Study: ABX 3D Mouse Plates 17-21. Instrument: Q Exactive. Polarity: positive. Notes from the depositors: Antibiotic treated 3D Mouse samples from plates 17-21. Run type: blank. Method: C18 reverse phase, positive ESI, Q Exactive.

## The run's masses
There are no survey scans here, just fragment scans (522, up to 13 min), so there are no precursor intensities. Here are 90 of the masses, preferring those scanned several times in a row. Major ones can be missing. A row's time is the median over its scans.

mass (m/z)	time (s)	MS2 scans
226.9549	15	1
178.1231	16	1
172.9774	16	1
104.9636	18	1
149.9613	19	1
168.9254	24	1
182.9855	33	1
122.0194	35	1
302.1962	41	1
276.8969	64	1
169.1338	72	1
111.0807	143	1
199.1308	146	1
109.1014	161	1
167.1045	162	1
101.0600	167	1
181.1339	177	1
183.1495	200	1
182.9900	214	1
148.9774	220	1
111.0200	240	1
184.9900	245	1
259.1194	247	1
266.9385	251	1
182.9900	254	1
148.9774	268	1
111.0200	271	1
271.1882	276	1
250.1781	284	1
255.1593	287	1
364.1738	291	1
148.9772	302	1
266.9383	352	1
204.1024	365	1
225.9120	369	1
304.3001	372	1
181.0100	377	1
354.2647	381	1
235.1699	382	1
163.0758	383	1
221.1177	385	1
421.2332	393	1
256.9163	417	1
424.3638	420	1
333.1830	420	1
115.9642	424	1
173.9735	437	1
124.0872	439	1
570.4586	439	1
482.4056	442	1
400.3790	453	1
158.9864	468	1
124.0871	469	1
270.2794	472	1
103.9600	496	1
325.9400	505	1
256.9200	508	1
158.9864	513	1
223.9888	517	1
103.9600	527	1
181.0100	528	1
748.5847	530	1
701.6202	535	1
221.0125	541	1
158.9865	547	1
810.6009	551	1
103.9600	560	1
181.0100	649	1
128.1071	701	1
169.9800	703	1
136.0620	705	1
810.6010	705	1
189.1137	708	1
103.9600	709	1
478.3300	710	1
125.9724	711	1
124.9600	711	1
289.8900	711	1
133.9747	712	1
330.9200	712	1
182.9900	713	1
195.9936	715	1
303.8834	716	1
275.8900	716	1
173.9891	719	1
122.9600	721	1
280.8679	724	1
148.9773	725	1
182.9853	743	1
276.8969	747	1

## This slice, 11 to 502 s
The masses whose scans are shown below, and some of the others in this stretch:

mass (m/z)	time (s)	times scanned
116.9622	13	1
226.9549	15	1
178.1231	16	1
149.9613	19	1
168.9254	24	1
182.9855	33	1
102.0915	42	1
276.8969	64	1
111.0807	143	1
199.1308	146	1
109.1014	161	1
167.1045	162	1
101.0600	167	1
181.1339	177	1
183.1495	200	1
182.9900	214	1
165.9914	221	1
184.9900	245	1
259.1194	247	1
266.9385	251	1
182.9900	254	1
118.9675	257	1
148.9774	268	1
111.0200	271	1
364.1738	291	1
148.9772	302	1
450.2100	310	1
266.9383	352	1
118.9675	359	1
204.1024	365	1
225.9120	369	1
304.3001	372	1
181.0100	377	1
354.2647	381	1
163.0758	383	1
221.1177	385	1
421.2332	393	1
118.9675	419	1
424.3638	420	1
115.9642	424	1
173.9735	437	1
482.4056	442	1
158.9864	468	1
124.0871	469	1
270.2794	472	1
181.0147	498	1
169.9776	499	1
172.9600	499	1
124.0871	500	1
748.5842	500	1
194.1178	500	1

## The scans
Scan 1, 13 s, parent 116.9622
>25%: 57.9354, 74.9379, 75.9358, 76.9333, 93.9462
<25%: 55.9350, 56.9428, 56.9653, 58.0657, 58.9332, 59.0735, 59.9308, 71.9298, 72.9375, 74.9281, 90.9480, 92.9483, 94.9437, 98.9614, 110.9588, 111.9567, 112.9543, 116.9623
Reads as inorganic or metal-containing ion. Estimated probability 0.80.

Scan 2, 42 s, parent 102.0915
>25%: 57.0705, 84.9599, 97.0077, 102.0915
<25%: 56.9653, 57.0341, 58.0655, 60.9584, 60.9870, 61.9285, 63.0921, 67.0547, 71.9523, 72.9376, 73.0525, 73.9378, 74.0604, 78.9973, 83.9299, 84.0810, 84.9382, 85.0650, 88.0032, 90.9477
Neutral losses: NH3 to 85.0650, H2O to 84.0810, CH3NO to 57.0705. Ion formula C5H12NO+; adduct and structure open. May be an in-source fragment.

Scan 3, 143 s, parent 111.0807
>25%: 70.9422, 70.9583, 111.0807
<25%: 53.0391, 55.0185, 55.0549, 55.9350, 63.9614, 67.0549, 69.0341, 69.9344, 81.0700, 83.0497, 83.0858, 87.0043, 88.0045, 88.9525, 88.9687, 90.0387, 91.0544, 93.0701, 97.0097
Neutral losses: H2O to 93.0701, CO to 83.0858. Tentative composition C7H11O+.

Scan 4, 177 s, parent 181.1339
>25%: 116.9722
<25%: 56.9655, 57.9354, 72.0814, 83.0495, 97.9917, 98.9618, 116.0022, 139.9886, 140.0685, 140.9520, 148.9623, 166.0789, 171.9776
Tentative composition C10H17N2O+. The call may need more than this one scan. Much of the strong signal is not assigned to this ion.

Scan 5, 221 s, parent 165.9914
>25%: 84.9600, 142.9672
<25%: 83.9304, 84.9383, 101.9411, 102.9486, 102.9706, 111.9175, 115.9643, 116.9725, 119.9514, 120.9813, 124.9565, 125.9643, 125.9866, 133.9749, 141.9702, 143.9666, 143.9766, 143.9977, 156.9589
Reads as inorganic or metal-containing ion. Estimated probability 0.80.

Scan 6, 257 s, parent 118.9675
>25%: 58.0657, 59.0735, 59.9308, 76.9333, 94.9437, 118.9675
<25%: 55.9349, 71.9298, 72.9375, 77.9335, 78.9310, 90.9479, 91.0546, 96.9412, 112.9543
Reads as inorganic or metal-containing ion. Estimated probability 0.80.

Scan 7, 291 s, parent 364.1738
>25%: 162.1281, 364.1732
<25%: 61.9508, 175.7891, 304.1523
Neutral losses: C2H4O2 to 304.1523. Tentative composition C17H27NNaO6+. A better scan would help confirm this. Estimated probability 0.71.

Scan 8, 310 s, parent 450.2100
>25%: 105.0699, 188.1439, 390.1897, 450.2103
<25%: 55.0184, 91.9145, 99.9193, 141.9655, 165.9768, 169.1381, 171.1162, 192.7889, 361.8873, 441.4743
Neutral losses: C2H4O2 to 390.1897. Tentative formulas, best first: C21H33NNaO8+ 0.31; C16H37NO11P+ 0.10.

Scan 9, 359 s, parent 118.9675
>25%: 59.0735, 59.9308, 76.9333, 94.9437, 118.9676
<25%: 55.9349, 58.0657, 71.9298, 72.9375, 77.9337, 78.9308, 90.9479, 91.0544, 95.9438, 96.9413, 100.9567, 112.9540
Reads as inorganic or metal-containing ion. Estimated probability 0.80.

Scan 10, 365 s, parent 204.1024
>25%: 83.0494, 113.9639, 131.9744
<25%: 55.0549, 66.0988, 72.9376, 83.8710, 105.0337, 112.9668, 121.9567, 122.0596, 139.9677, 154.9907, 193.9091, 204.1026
Tentative composition C12H14NO2+. The call may need more than this one scan. Much of the strong signal is not assigned to this ion.

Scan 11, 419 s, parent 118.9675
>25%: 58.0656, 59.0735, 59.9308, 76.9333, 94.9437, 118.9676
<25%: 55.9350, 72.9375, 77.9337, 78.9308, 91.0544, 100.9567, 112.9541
Reads as inorganic or metal-containing ion. Estimated probability 0.80.

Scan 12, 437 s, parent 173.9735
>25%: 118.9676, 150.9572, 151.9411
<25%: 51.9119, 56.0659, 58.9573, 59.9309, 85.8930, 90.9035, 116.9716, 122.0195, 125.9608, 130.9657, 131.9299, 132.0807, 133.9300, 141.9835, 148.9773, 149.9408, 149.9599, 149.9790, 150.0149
Reads as inorganic or metal-containing ion. Estimated probability 0.80.

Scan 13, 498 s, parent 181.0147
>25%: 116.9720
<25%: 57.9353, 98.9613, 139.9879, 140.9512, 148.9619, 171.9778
Reads as inorganic or metal-containing ion. Estimated probability 0.80.

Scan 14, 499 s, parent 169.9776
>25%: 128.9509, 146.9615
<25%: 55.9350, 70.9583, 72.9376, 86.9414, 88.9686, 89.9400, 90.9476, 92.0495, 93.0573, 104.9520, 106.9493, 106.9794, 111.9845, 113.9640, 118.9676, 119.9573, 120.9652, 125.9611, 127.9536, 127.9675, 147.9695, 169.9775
Reads as inorganic or metal-containing ion. Estimated probability 0.80.

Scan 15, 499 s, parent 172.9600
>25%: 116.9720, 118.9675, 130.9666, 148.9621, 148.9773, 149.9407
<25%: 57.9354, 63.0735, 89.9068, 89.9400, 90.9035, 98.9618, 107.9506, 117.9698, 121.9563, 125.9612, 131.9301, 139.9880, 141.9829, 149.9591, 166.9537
Reads as inorganic or metal-containing ion. Estimated probability 0.80.

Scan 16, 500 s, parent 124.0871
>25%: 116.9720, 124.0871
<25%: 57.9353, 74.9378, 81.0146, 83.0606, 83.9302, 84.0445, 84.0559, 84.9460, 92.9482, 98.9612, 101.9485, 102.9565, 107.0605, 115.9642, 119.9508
Reads as inorganic or metal-containing ion. Estimated probability 0.80.

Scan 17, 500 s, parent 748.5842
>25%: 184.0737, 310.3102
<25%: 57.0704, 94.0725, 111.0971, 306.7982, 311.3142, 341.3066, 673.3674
C41H83NO8P+; most likely C41H82NO8P as [M+H]+. No structure assigned. Estimated probability 0.97. Likely class: Glycerophospholipids.
Chance of each structure for C41H82NO8P [M+H]+:
  22% LPE-N (FA)36:0|LPE-N (FA 18:0)18:0, CCCCCCCCCCCCCCCCCC(=O)NCCOP(=O)(O)OCC(O)COC(=O)CCCCCCCCCCCCCCCCC
  3% CCCCCCCCCCCCCCCCCC(=O)NCCOP(=O)(O)OCC(COCCCCCCCCCCCCCCCC)OC(C)=O
  75% something else

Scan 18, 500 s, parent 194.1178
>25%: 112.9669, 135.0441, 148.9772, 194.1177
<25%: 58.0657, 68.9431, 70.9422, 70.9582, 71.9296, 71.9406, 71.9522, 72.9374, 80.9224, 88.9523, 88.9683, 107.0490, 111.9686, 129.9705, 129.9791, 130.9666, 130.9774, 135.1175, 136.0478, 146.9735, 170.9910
Neutral losses: C3H9N to 135.0441. Tentative composition C11H16NO2+. Much of the strong signal is not assigned to this ion.

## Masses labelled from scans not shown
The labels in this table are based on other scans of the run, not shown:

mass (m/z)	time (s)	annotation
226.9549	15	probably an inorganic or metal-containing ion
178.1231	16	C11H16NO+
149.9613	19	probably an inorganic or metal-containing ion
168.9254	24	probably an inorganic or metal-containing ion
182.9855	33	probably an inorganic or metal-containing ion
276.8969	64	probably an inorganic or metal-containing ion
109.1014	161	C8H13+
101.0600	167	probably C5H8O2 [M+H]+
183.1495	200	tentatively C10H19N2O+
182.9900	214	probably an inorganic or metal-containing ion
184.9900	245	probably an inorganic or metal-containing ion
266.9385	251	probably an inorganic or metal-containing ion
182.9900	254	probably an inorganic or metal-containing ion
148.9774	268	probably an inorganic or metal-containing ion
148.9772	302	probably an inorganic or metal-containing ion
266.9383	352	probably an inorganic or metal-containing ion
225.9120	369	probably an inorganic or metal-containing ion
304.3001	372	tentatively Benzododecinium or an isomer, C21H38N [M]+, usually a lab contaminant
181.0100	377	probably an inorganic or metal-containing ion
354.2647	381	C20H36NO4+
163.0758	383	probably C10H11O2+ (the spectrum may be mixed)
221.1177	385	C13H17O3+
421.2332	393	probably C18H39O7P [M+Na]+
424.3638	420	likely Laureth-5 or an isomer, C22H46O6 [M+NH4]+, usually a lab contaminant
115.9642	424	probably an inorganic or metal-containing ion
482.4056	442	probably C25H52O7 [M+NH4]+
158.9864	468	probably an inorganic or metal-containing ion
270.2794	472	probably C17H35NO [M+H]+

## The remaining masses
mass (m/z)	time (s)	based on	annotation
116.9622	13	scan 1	probably an inorganic or metal-containing ion
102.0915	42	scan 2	probably C5H12NO+
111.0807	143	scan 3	tentatively C7H11O+
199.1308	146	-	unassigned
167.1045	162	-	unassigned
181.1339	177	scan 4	tentatively C10H17N2O+ (the spectrum may be mixed)
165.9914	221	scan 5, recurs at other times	probably an inorganic or metal-containing ion (perhaps background, or a peak's tail)
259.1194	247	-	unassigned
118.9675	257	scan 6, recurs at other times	probably an inorganic or metal-containing ion (perhaps background, or a peak's tail)
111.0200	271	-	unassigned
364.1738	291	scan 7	tentatively C17H27NNaO6+
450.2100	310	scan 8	unassigned
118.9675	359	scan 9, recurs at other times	probably an inorganic or metal-containing ion (perhaps background, or a peak's tail)
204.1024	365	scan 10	tentatively C12H14NO2+ (the spectrum may be mixed)
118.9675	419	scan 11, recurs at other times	probably an inorganic or metal-containing ion (perhaps background, or a peak's tail)
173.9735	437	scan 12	probably an inorganic or metal-containing ion
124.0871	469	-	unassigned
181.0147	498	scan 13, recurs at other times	probably an inorganic or metal-containing ion (perhaps background, or a peak's tail)
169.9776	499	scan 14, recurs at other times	probably an inorganic or metal-containing ion (perhaps background, or a peak's tail)
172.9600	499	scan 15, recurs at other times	probably an inorganic or metal-containing ion (perhaps background, or a peak's tail)
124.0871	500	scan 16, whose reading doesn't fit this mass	unassigned
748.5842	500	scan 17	probably C41H82NO8P [M+H]+
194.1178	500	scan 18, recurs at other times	tentatively C11H16NO2+ (the spectrum may be mixed) (perhaps background, or a peak's tail)